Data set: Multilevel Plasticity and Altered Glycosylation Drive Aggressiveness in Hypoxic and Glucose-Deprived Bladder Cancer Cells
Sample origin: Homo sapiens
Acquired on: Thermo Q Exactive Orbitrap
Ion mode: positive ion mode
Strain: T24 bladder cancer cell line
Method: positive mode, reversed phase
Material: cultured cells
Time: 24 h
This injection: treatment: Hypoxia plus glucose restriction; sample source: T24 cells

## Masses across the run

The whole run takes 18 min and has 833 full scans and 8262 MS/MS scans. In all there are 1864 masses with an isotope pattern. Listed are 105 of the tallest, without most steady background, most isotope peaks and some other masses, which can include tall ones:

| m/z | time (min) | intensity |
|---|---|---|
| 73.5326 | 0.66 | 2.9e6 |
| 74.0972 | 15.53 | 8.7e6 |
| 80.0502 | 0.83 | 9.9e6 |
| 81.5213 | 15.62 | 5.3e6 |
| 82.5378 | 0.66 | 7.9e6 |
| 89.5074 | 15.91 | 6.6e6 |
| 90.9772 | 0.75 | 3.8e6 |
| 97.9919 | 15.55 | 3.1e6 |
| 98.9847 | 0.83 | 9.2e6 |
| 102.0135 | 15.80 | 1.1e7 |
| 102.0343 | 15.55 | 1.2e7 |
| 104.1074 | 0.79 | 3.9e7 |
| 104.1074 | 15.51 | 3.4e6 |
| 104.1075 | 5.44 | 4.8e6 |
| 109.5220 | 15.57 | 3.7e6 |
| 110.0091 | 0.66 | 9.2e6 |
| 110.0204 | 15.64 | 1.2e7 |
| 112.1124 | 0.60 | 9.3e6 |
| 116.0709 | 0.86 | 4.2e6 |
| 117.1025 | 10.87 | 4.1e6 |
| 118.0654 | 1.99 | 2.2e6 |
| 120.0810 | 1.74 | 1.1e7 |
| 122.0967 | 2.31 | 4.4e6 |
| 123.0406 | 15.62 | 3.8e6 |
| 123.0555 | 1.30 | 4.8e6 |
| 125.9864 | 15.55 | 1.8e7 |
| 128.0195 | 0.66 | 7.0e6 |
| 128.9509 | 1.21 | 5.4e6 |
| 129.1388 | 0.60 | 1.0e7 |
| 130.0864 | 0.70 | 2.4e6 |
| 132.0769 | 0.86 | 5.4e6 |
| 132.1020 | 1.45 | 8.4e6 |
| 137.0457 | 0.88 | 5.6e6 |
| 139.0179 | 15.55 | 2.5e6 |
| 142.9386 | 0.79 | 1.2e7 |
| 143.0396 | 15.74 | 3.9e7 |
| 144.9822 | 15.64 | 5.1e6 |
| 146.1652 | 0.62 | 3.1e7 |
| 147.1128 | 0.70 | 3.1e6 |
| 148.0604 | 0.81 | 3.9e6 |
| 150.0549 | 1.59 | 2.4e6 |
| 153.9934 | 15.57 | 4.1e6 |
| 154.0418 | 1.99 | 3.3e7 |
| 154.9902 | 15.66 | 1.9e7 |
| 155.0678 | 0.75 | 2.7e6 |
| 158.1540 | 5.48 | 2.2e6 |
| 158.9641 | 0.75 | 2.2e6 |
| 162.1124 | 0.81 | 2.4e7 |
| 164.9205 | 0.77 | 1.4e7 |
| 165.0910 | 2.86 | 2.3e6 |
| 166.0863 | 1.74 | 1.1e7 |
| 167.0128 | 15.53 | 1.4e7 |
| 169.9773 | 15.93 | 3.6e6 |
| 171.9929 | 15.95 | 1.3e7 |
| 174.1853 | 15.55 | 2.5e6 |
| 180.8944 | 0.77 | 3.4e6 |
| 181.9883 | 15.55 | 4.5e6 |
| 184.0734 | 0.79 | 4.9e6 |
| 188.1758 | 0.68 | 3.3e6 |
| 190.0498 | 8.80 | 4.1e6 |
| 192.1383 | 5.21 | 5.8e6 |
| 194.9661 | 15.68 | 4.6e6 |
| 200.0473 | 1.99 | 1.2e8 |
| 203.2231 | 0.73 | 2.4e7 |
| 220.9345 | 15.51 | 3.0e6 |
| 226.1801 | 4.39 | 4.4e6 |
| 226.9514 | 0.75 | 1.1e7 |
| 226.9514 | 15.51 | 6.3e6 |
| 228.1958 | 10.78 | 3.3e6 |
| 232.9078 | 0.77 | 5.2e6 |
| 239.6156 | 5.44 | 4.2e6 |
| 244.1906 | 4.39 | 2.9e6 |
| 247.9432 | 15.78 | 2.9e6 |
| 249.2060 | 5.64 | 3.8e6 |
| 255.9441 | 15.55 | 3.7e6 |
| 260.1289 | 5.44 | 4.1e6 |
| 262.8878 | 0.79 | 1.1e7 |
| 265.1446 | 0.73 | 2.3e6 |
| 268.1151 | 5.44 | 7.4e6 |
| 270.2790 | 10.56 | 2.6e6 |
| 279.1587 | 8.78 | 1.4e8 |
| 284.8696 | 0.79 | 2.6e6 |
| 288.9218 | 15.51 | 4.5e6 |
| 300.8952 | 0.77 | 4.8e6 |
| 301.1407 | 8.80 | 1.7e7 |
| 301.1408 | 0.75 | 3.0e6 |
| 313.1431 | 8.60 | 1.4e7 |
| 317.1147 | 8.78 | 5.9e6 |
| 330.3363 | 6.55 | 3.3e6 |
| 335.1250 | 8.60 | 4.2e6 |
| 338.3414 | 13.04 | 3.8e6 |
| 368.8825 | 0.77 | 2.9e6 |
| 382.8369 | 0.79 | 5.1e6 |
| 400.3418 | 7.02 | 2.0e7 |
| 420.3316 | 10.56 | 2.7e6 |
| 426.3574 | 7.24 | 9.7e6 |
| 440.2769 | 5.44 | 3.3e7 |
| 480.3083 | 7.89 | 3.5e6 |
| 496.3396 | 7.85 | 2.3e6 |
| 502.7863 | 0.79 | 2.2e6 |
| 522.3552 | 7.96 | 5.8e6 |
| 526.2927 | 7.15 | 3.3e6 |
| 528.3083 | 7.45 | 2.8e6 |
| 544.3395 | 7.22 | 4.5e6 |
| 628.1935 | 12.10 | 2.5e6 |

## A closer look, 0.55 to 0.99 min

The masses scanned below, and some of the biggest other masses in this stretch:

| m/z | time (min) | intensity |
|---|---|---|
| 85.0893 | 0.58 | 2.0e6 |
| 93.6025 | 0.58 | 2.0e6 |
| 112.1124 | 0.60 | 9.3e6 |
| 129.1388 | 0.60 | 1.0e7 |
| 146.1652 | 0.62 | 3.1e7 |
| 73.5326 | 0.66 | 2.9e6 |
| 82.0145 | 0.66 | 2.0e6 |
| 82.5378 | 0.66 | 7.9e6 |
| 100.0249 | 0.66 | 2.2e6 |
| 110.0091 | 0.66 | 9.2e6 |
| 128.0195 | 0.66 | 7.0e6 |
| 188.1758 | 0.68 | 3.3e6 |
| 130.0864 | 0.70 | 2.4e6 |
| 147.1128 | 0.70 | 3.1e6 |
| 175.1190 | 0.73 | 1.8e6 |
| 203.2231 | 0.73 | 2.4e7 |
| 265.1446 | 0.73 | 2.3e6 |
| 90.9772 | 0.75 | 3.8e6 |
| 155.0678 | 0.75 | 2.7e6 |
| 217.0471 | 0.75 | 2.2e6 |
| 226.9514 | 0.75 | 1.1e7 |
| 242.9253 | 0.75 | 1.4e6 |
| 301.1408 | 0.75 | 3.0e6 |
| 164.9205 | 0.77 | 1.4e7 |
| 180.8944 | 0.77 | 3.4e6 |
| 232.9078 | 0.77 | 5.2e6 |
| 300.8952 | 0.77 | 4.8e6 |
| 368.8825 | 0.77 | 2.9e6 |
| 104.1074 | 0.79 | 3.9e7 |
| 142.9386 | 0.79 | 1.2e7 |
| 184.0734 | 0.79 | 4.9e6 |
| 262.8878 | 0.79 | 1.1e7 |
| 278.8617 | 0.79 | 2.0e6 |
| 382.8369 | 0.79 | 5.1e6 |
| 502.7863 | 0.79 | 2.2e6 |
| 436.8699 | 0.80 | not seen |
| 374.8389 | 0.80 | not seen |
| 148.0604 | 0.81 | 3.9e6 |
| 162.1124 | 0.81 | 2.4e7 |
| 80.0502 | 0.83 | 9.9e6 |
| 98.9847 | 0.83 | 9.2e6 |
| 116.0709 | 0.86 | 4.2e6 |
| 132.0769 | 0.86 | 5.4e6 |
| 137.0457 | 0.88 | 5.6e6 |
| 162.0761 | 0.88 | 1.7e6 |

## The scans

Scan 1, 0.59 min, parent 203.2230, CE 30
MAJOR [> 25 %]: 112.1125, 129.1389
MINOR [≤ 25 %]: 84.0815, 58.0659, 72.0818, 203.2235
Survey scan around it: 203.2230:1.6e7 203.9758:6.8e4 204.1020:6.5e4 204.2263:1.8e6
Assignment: Putatively Spermine (C10H26N4, [M+H]+): NCCCNCCCCNCCCN. Belongs to Organic nitrogen compounds / Organonitrogen compounds.
Peak formulas, by exact mass: 203.2235: C10H27N4+ (precursor) | 129.1389: C7H17N2+ (piece *CCCCNCCCN) | 84.0815: C5H10N+ | 72.0818: C4H10N+ | 58.0659: C3H8N+

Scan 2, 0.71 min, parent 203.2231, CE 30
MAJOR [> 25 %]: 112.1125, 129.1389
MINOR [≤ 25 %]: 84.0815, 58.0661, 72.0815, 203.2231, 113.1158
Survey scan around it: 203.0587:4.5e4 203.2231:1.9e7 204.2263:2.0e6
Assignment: C10H26N4, seen as [M+H]+. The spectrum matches Spermine, NCCCNCCCCNCCCN (MSI level 2). Class: Organic nitrogen compounds / Organonitrogen compounds.
Peak formulas, by exact mass: 203.2231: C10H27N4+ (precursor) | 129.1389: C7H17N2+ (piece *CCCCNCCCN) | 84.0815: C5H10N+ | 72.0815: C4H10N+ | 58.0661: C3H8N+

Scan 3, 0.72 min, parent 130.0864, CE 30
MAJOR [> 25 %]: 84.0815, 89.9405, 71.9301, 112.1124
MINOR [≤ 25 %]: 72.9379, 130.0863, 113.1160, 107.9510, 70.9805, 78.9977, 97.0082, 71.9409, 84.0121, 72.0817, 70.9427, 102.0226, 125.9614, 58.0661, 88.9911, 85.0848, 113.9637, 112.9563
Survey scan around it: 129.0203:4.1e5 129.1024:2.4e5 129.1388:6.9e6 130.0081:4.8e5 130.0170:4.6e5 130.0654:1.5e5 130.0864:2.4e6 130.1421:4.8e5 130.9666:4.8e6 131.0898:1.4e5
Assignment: Ion C6H12NO2+, likely [M+H]+ of C6H11NO2; structure open. Much of the strong signal is not assigned to this ion.

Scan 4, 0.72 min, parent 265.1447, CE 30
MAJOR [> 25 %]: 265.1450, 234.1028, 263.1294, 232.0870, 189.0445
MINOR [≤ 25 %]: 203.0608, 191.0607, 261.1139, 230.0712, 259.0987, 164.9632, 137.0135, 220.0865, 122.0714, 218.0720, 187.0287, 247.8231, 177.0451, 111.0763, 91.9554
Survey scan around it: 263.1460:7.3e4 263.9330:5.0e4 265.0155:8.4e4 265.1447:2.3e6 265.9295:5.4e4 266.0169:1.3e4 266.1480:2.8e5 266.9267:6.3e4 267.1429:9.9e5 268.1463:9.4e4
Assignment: Reads as calcium adduct ion (CaC12H26O2Na+). Estimated probability 0.68.

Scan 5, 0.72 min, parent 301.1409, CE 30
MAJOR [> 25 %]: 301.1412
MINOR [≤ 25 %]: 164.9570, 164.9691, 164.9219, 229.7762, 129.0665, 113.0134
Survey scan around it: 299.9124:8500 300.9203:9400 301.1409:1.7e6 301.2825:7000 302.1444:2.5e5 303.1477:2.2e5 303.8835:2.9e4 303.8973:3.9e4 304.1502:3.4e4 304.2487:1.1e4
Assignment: Composition C16H22NaO4+; not identified further. Another ion of the same compound would help confirm this.

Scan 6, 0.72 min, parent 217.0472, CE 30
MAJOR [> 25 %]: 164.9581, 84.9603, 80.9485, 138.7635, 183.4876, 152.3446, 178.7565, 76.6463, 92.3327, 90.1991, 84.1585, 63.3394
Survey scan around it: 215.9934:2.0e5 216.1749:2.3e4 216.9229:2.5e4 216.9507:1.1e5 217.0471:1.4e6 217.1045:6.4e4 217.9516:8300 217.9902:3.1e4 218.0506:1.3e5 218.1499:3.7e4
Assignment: Ion formula probably C5H14O7P+. Much of the strong signal is not assigned to this ion.

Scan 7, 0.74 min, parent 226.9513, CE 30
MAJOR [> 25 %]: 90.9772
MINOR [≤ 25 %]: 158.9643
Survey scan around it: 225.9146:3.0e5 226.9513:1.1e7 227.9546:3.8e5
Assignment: Reads as salt cluster ion. Estimated probability 0.97.

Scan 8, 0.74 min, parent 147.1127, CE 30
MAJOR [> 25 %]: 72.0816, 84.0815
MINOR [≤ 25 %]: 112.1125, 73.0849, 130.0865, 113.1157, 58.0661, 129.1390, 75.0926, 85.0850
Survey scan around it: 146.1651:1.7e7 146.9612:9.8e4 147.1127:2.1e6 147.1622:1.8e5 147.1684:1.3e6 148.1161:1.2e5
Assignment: Elutes with scan 3, and together they fit one molecule, C6H11NO2, as [M+H]+ there and [M+NH4]+ here. The ion is then C6H15N2O2+.
Peak formulas, by exact mass: 130.0865: C6H12NO2+ (loss of NH3) | 84.0815: C5H10N+ (loss of CH5NO2) | 72.0816: C4H10N+ (loss of C2H5NO2) | 58.0661: C3H8N+ (loss of C3H7NO2)

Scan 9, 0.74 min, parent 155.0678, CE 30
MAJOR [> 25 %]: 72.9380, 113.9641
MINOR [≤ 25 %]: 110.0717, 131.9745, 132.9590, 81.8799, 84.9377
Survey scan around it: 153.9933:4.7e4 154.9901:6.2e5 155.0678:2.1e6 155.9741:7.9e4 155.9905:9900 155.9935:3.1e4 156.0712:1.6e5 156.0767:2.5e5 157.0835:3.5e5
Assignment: Composition C6H12NaO3+; not identified further. Another ion of the same compound would help confirm this. Much of the strong signal is not assigned to this ion.

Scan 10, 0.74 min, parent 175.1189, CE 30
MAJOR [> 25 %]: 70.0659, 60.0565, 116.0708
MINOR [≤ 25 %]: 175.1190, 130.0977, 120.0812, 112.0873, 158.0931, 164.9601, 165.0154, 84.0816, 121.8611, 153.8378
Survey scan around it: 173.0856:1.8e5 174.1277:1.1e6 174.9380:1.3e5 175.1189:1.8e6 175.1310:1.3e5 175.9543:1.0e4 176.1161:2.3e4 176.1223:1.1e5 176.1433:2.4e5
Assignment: Neutral formula C6H14N4O2 ([M+H]+); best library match Arginine, SMILES N=C(N)NCCCC(N)C(=O)O. Compound class: Organic acids and derivatives > Carboxylic acids and derivatives.
Peak formulas, by exact mass: 175.1190: C6H15N4O2+ (precursor) | 158.0931: C6H12N3O2+ (loss of NH3) | 130.0977: C5H12N3O+ (loss of CH3NO) | 116.0708: C5H10NO2+ (piece *CCCC(N)C(=O)O) | 112.0873: C5H10N3+ (loss of CH5NO2) | 70.0659: C4H8N+

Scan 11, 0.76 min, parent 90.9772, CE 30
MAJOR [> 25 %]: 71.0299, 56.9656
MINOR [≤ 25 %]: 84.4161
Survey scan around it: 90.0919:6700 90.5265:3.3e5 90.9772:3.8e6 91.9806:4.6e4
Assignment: Reads as salt cluster ion. Estimated probability 0.80.

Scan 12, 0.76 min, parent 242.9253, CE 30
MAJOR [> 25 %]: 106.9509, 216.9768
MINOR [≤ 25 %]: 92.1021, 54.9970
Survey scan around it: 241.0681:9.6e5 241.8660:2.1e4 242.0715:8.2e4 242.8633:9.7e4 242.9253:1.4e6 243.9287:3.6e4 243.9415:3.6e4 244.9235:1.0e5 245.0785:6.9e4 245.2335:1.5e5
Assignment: Reads as inorganic or metal-containing ion. Estimated probability 0.65.

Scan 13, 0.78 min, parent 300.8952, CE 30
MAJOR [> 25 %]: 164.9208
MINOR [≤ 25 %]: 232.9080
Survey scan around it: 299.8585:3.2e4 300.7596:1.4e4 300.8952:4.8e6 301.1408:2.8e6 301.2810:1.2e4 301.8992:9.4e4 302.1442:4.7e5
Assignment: Reads as inorganic or metal-containing ion. Estimated probability 0.80.

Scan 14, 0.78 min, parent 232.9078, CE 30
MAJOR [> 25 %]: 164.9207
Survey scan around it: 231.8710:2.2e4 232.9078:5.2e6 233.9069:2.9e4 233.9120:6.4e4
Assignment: Reads as inorganic or metal-containing ion. Estimated probability 0.65.

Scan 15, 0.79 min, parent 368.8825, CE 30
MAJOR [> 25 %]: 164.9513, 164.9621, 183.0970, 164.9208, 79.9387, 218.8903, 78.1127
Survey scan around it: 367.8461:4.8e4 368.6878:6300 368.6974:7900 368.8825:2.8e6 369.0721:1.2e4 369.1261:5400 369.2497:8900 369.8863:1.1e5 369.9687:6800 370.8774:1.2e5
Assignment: Reads as inorganic or metal-containing ion. Estimated probability 0.65.

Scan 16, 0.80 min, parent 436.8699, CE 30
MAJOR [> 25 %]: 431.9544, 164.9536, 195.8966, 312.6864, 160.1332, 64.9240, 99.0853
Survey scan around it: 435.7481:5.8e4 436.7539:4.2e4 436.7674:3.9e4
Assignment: Reads as inorganic or metal-containing ion. Estimated probability 0.65.

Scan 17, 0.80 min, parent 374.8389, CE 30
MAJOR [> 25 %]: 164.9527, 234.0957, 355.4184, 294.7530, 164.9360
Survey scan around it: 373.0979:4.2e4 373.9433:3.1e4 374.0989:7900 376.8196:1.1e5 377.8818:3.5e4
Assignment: Reads as inorganic or metal-containing ion. Estimated probability 0.65.

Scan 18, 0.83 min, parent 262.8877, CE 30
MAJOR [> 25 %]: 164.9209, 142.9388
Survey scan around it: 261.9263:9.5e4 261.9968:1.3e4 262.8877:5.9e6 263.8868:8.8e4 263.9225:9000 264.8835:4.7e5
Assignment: Reads as inorganic or metal-containing ion. Estimated probability 0.80.

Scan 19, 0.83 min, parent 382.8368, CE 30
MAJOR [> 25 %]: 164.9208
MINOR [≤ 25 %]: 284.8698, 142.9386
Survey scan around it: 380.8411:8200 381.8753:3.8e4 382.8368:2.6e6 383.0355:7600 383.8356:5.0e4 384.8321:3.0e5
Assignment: Reads as inorganic or metal-containing ion. Estimated probability 0.80.

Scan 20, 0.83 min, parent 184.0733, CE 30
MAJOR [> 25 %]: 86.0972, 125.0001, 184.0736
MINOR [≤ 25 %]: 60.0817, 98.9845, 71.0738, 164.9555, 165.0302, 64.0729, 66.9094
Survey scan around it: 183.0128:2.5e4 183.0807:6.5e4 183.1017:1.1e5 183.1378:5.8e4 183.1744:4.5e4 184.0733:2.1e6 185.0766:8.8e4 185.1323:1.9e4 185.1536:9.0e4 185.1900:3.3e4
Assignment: Level 2: Phosphocholine | C5H15NO4P | [M]+ | C[N+](C)(C)CCOP(=O)(O)O. Belongs to Organic nitrogen compounds / Organonitrogen compounds.
Peak formulas, by exact mass: 184.0736: C5H15NO4P+ (precursor) | 125.0001: C2H6O4P+ (loss of C3H9N) | 98.9845: H4O4P+ (loss of C5H11N) | 86.0972: C5H12N+ (loss of H3PO4) | 60.0817: C3H10N+ protonated trimethylamine

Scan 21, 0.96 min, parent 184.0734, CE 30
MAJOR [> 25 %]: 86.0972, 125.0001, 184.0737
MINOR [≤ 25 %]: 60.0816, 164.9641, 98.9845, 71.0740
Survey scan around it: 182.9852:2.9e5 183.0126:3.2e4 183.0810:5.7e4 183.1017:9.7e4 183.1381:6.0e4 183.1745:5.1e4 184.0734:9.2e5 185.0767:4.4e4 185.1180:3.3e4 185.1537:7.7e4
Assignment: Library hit: Phosphocholine; C5H15NO4P; [M]+; C[N+](C)(C)CCOP(=O)(O)O. (Organic nitrogen compounds > Organonitrogen compounds).
Peak formulas, by exact mass: 184.0737: C5H15NO4P+ (precursor) | 125.0001: C2H6O4P+ (loss of C3H9N) | 98.9845: H4O4P+ (loss of C5H11N) | 86.0972: C5H12N+ (loss of H3PO4) | 60.0816: C3H10N+ protonated trimethylamine

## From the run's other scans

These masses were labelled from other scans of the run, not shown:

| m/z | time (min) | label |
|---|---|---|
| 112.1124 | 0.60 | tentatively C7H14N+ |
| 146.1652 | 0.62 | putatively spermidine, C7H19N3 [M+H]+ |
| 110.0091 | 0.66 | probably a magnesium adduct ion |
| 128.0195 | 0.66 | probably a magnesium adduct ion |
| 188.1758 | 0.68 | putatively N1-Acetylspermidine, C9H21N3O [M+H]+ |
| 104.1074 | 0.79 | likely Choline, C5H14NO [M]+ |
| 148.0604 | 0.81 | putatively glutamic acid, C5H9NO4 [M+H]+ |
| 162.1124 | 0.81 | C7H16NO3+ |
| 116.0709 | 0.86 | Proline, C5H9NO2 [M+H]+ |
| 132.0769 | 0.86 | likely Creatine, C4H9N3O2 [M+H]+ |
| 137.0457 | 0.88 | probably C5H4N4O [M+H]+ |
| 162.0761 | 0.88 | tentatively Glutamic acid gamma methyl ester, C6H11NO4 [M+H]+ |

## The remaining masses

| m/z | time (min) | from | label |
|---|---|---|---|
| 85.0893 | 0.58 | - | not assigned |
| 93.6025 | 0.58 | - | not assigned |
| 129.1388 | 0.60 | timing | probably [M+H-NH3]+ of the molecule that gives 146.1652 (putatively spermidine) |
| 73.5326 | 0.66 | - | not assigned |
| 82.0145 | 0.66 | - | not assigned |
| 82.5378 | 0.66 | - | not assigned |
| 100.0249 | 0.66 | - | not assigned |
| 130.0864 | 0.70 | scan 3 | probably C6H11NO2 [M+H]+ (the spectrum may be mixed) |
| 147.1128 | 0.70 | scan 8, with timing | probably [M+NH4]+ of the molecule that gives 130.0864 (C6H11NO2) |
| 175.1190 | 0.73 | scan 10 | putatively Arginine, C6H14N4O2 [M+H]+ |
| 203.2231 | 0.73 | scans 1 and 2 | putatively Spermine, C10H26N4 [M+H]+ |
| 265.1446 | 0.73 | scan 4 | probably a calcium adduct ion |
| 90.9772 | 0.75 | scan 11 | probably a salt cluster ion |
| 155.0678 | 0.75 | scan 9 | probably C6H12NaO3+ (the spectrum may be mixed) |
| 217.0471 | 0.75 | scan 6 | tentatively C5H14O7P+ (the spectrum may be mixed) |
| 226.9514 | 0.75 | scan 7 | probably a salt cluster ion |
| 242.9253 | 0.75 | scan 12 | probably an inorganic or metal-containing ion |
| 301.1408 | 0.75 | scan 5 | probably C16H22NaO4+ |
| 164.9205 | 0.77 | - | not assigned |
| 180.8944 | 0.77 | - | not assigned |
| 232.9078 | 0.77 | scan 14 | probably an inorganic or metal-containing ion |
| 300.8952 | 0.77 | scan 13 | probably an inorganic or metal-containing ion |
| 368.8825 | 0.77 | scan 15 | probably an inorganic or metal-containing ion |
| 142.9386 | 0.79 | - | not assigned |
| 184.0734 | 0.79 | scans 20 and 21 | putatively Phosphocholine, C5H15NO4P [M]+ |
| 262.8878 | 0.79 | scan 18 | probably an inorganic or metal-containing ion |
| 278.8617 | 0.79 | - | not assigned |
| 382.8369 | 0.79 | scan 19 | probably an inorganic or metal-containing ion |
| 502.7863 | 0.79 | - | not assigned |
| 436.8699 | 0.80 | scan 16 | probably an inorganic or metal-containing ion (not in the survey scan, so doubtful) |
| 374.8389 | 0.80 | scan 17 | probably an inorganic or metal-containing ion (not in the survey scan, so doubtful) |
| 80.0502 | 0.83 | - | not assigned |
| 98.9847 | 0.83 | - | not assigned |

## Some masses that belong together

- At 0.62 min, 2 masses probably come from one molecule, putatively spermidine (C7H19N3): 146.1652 [M+H]+ and 129.1388 [M+H-NH3]+.
- At 0.70 min, 2 masses probably come from one molecule, C6H11NO2: 130.0864 [M+H]+ and 147.1128 [M+NH4]+.